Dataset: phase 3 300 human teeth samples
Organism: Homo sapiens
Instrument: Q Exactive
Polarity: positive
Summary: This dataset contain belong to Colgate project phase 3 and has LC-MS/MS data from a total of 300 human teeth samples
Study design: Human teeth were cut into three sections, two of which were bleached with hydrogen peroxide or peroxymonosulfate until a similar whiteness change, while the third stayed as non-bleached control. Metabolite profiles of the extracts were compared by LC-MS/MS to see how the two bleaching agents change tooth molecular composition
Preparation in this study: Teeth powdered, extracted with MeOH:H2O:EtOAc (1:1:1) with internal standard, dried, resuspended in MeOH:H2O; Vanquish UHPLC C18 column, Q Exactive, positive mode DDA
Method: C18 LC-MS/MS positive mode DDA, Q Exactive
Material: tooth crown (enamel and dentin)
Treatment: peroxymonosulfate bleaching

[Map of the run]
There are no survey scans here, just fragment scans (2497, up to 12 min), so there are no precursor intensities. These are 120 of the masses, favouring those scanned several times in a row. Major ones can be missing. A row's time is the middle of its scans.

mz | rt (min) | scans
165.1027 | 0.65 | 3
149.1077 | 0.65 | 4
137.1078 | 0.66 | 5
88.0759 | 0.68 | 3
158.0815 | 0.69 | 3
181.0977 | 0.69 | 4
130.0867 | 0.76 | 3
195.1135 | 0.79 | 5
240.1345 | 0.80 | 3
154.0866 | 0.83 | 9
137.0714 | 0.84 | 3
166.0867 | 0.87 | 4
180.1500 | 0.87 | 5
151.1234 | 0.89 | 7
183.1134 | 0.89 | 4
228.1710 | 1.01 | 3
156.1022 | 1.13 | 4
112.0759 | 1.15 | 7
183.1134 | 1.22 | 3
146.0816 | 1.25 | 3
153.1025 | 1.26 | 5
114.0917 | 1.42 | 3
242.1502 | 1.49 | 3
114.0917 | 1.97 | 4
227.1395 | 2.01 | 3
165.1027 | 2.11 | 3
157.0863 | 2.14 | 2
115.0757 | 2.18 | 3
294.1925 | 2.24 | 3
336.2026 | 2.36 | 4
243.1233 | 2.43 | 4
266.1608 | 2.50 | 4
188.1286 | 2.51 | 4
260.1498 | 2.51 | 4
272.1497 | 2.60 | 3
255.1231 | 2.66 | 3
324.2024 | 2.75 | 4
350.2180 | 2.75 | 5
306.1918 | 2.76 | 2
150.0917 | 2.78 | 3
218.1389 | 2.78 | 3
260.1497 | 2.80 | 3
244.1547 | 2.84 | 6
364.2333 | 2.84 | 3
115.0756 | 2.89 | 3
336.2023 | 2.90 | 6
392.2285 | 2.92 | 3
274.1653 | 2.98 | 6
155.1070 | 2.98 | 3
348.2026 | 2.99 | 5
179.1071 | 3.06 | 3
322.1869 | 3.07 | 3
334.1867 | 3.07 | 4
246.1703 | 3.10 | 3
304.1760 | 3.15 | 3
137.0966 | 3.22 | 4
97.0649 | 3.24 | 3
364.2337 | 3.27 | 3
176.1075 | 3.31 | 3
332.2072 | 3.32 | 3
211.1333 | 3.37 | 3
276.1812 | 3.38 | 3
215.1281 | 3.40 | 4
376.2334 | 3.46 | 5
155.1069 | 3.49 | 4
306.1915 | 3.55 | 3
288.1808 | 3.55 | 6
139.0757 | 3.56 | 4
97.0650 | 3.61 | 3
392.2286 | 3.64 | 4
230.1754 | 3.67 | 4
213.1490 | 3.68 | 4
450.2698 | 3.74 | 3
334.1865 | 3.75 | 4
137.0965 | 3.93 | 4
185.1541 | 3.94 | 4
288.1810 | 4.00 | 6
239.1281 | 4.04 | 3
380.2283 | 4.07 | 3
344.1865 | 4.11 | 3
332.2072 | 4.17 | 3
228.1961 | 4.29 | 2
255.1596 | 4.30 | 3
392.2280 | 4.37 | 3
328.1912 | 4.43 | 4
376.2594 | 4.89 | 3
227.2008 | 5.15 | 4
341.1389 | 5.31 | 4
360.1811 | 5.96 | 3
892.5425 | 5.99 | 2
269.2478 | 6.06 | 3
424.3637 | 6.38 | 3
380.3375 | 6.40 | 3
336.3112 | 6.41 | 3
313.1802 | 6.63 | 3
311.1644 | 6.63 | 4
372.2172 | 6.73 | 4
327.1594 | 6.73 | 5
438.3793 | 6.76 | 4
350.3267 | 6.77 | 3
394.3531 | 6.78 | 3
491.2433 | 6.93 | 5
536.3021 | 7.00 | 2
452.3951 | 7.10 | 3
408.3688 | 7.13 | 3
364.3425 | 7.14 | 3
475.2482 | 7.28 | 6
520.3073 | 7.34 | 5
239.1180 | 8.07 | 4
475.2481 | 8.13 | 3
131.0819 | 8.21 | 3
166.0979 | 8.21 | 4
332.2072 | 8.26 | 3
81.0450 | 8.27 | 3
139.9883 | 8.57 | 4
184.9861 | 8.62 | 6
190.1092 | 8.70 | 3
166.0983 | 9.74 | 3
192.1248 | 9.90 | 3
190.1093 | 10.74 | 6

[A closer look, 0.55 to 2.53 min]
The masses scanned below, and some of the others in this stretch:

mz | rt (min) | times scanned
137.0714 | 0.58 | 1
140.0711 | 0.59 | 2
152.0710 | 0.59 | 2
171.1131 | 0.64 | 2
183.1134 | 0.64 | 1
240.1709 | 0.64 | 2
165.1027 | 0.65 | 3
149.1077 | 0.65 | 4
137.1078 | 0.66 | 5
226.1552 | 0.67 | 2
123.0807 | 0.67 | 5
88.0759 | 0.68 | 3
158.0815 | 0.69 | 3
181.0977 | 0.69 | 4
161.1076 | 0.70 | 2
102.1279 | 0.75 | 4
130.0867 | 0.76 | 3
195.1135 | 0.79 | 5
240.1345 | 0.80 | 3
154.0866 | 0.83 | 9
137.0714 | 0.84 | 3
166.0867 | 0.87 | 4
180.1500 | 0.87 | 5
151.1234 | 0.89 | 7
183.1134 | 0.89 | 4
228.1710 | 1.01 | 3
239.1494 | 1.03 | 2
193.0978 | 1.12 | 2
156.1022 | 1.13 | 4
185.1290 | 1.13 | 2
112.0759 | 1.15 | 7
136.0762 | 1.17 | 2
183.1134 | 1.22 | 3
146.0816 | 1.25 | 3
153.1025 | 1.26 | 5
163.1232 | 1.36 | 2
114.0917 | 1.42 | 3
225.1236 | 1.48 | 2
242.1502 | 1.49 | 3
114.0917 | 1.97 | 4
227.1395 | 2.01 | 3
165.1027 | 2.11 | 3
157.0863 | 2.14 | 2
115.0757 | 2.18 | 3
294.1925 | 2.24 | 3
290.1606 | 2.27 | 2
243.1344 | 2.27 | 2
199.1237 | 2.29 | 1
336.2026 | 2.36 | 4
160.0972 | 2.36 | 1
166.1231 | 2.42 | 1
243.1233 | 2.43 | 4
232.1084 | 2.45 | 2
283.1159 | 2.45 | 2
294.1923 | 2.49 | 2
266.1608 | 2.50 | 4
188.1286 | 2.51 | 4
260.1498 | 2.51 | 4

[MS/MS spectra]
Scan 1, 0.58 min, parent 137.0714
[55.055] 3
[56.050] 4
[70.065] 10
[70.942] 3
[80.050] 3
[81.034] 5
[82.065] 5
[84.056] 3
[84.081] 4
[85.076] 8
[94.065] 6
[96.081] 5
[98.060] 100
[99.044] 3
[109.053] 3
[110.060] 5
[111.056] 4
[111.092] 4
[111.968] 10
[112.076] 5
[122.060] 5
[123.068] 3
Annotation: Best ion formula, uncertain: C7H9N2O+.
Peaks:
70.065 C4H8N+ loss of C3HNO
81.034 C5H5O+ loss of C2H4N2
82.065 C5H8N+ loss of C2HNO
94.065 C6H8N+ loss of HNCO
98.060 C5H8NO+ loss of C2HN
110.060 C6H8NO+ loss of HCN

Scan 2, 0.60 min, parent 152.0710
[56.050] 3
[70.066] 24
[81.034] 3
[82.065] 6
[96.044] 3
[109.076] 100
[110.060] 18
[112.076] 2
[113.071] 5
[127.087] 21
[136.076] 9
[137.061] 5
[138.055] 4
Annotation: The ion is C8H10NO2+. Some main peaks are unassigned, so the spectrum may be mixed.

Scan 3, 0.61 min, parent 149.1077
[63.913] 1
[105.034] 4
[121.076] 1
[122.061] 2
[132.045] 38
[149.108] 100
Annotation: Best ion formula, uncertain: C9H13N2+.

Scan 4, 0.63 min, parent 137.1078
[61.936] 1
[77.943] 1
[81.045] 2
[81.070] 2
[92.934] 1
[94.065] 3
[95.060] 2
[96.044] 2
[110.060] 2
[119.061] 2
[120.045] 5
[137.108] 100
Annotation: C8H13N2+; most likely C8H12N2 as [M+H]+. No structure assigned.

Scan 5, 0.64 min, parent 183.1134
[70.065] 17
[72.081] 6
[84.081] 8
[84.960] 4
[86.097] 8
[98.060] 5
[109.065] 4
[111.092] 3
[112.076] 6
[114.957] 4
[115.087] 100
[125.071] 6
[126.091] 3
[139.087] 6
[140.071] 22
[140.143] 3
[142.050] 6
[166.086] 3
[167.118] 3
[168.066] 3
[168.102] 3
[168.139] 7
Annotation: C9H15N2O2+; most likely C9H14N2O2 as [M+H]+. No structure assigned.
Peaks:
70.065 C4H8N+
72.081 C4H10N+
84.081 C5H10N+ loss of C4H5NO2
86.097 C5H12N+ loss of C4H3NO2
98.060 C5H8NO+ loss of C4H7NO
112.076 C6H10NO+ loss of C3H5NO
115.087 C5H11N2O+ loss of C4H4O
125.071 C6H9N2O+ loss of C3H6O
139.087 C7H11N2O+ loss of C2H4O
140.071 C7H10NO2+ loss of C2H5N

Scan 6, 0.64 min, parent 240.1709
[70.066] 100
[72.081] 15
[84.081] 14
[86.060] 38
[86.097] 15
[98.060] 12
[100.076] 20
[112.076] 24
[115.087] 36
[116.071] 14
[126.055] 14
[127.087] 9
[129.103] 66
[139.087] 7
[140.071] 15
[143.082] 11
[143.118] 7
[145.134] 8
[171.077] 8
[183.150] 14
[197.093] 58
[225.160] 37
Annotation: Best ion formula, uncertain: C12H22N3O2+.
Peaks:
70.066 C4H8N+
72.081 C4H10N+
84.081 C5H10N+
86.060 C4H8NO+
86.097 C5H12N+
98.060 C5H8NO+
100.076 C5H10NO+
112.076 C6H10NO+
115.087 C5H11N2O+
116.071 C5H10NO2+
126.055 C6H8NO2+
127.087 C6H11N2O+
129.103 C6H13N2O+
139.087 C7H11N2O+
140.071 C7H10NO2+
143.082 C6H11N2O2+ loss of C6H11N
143.118 C7H15N2O+ loss of C5H7NO
145.134 C7H17N2O+ loss of C5H5NO
183.150 C10H19N2O+ loss of C2H3NO

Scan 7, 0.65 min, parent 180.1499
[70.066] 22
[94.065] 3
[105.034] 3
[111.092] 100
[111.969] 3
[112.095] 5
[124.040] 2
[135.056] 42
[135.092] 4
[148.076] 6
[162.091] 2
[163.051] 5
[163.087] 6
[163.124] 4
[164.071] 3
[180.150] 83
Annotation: Best ion formula, uncertain: C10H18N3+.
Peaks:
70.066 C4H8N+
111.092 C6H11N2+ loss of C4H7N
163.124 C10H15N2+ loss of NH3
180.150 precursor

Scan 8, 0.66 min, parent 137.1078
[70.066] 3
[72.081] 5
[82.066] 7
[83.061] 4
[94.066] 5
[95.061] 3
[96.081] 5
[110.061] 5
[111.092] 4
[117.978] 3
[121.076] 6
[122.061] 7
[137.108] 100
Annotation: Best ion formula, uncertain: C8H13N2+.
Peaks:
70.066 C4H8N+ loss of C4H5N
72.081 C4H10N+ loss of C4H3N
82.066 C5H8N+ loss of C3H5N
83.061 C4H7N2+ loss of C4H6
94.066 C6H8N+ loss of C2H5N
95.061 C5H7N2+ loss of C3H6
96.081 C6H10N+ loss of C2H3N
111.092 C6H11N2+ loss of C2H2
121.076 C7H9N2+ loss of CH4
137.108 precursor

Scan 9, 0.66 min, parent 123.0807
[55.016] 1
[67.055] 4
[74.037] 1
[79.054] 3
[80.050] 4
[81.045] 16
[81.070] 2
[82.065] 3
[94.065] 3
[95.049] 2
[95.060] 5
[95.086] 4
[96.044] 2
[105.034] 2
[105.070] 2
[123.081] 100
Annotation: C8H11O+; most likely C8H10O as [M+H]+. No structure assigned.

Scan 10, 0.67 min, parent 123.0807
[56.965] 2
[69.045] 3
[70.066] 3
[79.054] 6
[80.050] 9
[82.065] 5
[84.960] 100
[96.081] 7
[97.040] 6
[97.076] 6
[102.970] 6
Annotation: The ion is C8H11O+. A better scan would help confirm this. Some main peaks are unassigned, so the spectrum may be mixed.

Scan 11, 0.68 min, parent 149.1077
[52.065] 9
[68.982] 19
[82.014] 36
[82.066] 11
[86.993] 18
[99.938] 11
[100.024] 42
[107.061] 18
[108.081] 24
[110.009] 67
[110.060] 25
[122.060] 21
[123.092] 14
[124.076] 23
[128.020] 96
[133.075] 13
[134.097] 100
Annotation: The ion is C9H13N2+. A better scan would help confirm this. Some main peaks are unassigned, so the spectrum may be mixed.

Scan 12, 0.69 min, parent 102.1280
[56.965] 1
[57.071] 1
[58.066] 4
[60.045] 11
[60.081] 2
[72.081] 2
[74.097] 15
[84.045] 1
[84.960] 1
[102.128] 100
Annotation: Best ion formula, uncertain: C6H16N+.
Peaks:
57.071 C4H9+ loss of C2H7N
58.066 C3H8N+ loss of C3H8
60.081 C3H10N+ loss of C3H6
72.081 C4H10N+ loss of C2H6
74.097 C4H12N+ loss of C2H4
102.128 precursor
Chance of each structure for C6H15N [M+H]+:
0.39 Dipropylamine, CCCNCCC
0.06 Triethylamine, CCN(CC)CC
0.55 something else

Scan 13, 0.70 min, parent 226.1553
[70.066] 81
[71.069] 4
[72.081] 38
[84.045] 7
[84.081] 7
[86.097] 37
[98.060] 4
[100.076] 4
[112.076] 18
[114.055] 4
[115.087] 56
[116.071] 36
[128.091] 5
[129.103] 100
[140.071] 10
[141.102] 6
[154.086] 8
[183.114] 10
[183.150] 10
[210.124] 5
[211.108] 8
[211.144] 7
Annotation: Best ion formula, uncertain: C11H20N3O2+.
Peaks:
70.066 C4H8N+
72.081 C4H10N+
84.045 C4H6NO+
84.081 C5H10N+
86.097 C5H12N+
98.060 C5H8NO+
100.076 C5H10NO+
112.076 C6H10NO+
114.055 C5H8NO2+
115.087 C5H11N2O+
116.071 C5H10NO2+
129.103 C6H13N2O+ loss of C5H7NO
140.071 C7H10NO2+ loss of C4H10N2
141.102 C7H13N2O+ loss of C4H7NO
154.086 C8H12NO2+ loss of C3H8N2
183.114 C9H15N2O2+ loss of C2H5N
183.150 C10H19N2O+ loss of HNCO
210.124 C10H16N3O2+ loss of CH4

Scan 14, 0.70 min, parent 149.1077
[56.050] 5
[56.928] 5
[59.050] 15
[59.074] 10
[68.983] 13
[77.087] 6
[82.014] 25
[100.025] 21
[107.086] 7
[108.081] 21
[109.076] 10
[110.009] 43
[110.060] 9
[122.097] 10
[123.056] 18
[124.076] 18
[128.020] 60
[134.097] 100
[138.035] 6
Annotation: The ion is C9H13N2+. Some main peaks are unassigned, so the spectrum may be mixed.

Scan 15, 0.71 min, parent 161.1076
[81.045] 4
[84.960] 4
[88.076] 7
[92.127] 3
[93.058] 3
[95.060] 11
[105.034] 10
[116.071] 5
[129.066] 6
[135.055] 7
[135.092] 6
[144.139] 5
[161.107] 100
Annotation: The ion is C10H13N2+. A better scan would help confirm this.

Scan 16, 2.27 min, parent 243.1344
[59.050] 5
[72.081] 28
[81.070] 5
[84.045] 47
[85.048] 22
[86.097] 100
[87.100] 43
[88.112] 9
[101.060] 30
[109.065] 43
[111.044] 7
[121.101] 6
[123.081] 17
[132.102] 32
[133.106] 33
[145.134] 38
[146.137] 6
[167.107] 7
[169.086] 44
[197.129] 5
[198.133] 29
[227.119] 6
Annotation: C11H19N2O4+; most likely C11H18N2O4 as [M+H]+. No structure assigned.
Peaks:
59.050 C3H7O+
72.081 C4H10N+
81.070 C6H9+
84.045 C4H6NO+
86.097 C5H12N+
88.112 C5H14N+
101.060 C5H9O2+
109.065 C7H9O+
111.044 C6H7O2+
121.101 C9H13+
132.102 C6H14NO2+
145.134 C7H17N2O+ loss of C4H2O3
167.107 C10H15O2+ loss of CH4N2O2
169.086 C9H13O3+ loss of C2H6N2O
197.129 C10H17N2O2+ loss of CH2O2

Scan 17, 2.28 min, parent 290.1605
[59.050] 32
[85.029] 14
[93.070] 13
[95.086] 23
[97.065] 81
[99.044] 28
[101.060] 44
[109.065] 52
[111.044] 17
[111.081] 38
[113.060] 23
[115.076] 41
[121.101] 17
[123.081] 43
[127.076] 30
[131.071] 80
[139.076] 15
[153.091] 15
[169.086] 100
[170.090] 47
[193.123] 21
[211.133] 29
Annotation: C13H24NO6+; most likely C13H20O6 as [M+NH4]+. No structure assigned.
Peaks:
59.050 C3H7O+
85.029 C4H5O2+
93.070 C7H9+
95.086 C7H11+
97.065 C6H9O+
99.044 C5H7O2+
101.060 C5H9O2+
109.065 C7H9O+
111.044 C6H7O2+
111.081 C7H11O+
113.060 C6H9O2+
115.076 C6H11O2+
121.101 C9H13+
127.076 C7H11O2+
131.071 C6H11O3+
139.076 C8H11O2+
153.091 C9H13O2+
169.086 C9H13O3+
193.123 C12H17O2+
211.133 C12H19O3+ loss of CH5NO3

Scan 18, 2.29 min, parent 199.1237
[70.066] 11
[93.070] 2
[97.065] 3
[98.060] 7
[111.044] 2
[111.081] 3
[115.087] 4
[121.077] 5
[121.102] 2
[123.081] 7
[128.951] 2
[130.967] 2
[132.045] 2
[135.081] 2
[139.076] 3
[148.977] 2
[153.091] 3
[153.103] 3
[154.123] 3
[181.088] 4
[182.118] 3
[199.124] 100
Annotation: Best ion formula, uncertain: C13H15N2+. Another ion of the same compound would help confirm this.

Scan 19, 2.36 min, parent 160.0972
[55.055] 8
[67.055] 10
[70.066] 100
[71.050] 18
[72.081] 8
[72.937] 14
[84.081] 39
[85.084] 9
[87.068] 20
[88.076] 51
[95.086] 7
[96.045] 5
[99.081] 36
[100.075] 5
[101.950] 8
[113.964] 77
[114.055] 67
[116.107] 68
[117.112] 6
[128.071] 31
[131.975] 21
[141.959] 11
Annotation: Neutral losses: CH4O to 128.071, CO2 to 116.107, C2H6O to 114.055. By mass alone: 128.071 C6H10NO2+, 116.107 C6H14NO+, 114.055 C5H8NO2+, 99.081 C6H11O+, 95.086 C7H11+, 88.076 C4H10NO+, 84.081 C5H10N+, 72.081 C4H10N+, 71.050 C4H7O+, 70.066 C4H8N+, 67.055 C5H7+, 55.055 C4H7+. No formula scored well. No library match.

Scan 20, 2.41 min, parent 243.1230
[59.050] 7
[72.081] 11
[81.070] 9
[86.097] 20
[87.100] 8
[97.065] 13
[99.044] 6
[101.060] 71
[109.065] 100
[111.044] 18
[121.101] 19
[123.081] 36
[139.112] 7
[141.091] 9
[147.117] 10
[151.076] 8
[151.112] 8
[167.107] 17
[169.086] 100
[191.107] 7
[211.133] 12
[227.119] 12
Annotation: Neutral losses: C6H10O4 to 97.065. By mass alone: 151.112 C10H15O+, 151.076 C9H11O2+, 141.091 C8H13O2+, 139.112 C9H15O+, 121.101 C9H13+, 111.044 C6H7O2+, 109.065 C7H9O+, 101.060 C5H9O2+, 99.044 C5H7O2+, 97.065 C6H9O+, 86.097 C5H12N+, 81.070 C6H9+, 72.081 C4H10N+, 59.050 C3H7O+. No formula scored well. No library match.

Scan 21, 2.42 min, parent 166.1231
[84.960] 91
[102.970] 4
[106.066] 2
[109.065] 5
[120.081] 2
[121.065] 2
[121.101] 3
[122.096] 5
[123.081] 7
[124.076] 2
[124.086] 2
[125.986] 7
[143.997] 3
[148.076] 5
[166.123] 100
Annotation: Best ion formula, uncertain: C10H16NO+. The call may need more than this one scan.

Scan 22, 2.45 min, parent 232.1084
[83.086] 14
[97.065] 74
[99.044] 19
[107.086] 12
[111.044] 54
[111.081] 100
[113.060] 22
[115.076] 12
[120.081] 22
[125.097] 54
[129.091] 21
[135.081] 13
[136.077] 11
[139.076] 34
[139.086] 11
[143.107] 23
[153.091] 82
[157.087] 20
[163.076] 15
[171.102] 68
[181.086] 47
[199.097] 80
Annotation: The ion is C12H14N3O2+. A better scan would help confirm this.

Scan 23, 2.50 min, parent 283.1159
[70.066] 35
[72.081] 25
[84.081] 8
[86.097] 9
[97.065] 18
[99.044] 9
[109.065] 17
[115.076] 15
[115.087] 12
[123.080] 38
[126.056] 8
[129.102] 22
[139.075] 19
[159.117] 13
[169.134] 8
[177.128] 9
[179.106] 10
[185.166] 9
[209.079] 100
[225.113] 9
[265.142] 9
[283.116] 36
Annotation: By mass alone: 159.117 C12H15+, 129.102 C6H13N2O+, 126.056 C6H8NO2+, 115.087 C5H11N2O+, 115.076 C6H11O2+, 109.065 C7H9O+, 99.044 C5H7O2+, 97.065 C6H9O+, 86.097 C5H12N+, 84.081 C5H10N+, 72.081 C4H10N+, 70.066 C4H8N+. No formula scored well. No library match.

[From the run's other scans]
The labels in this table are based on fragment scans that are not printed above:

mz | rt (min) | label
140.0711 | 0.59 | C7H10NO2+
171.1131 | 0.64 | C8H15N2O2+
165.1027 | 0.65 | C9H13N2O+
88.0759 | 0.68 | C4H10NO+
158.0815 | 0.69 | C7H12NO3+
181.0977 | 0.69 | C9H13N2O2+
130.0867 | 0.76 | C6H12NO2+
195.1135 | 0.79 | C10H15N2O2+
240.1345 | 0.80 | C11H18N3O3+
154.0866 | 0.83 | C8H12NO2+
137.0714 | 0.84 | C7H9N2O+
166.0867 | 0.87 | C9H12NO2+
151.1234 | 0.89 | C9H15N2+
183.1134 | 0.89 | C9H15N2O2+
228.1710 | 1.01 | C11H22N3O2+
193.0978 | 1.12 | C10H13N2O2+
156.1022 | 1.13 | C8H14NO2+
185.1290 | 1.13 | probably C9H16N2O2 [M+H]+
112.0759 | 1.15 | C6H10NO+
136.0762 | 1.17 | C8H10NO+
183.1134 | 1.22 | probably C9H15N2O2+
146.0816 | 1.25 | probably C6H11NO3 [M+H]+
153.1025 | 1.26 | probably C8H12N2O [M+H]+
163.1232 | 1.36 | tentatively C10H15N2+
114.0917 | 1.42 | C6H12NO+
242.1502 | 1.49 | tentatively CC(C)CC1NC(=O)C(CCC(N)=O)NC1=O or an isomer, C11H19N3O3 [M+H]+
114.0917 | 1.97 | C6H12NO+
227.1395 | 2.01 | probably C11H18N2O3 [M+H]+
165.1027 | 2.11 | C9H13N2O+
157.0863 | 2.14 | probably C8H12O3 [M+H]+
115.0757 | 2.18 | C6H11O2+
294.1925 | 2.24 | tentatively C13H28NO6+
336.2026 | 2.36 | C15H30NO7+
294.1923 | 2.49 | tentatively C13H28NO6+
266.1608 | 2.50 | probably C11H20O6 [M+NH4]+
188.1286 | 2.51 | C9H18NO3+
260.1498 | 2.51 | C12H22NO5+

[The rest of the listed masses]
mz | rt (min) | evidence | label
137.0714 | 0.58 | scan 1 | tentatively C7H9N2O+
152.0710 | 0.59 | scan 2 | probably C8H10NO2+ (the spectrum may be mixed)
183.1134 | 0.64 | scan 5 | probably C9H14N2O2 [M+H]+
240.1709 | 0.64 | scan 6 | tentatively C12H22N3O2+
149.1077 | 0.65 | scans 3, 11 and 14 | tentatively C9H13N2+
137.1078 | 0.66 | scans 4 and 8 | probably C8H12N2 [M+H]+
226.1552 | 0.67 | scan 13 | tentatively C11H20N3O2+
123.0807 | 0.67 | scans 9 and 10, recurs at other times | probably C8H10O [M+H]+ (perhaps background, or a peak's tail)
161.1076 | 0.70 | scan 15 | probably C10H13N2+
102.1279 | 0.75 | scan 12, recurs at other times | tentatively C6H16N+ (perhaps background, or a peak's tail)
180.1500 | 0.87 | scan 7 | tentatively C10H18N3+
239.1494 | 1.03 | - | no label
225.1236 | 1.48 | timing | probably [M+H-NH3]+ of the molecule that gives 242.1502 (tentatively CC(C)CC1NC(=O)C(CCC(N)=O)NC1=O or an isomer)
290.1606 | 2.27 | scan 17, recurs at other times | probably C13H20O6 [M+NH4]+ (perhaps background, or a peak's tail)
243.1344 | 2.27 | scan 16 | probably C11H18N2O4 [M+H]+
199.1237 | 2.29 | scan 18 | tentatively C13H15N2+
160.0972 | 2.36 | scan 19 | no label
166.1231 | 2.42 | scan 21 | tentatively C10H16NO+
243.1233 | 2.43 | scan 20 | no label
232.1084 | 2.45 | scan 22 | probably C12H14N3O2+
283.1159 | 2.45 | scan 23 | no label

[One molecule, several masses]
- At 1.49 min, 2 masses probably come from one molecule, tentatively CC(C)CC1NC(=O)C(CCC(N)=O)NC1=O or an isomer (C11H19N3O3): 242.1502 [M+H]+ and 225.1236 [M+H-NH3]+.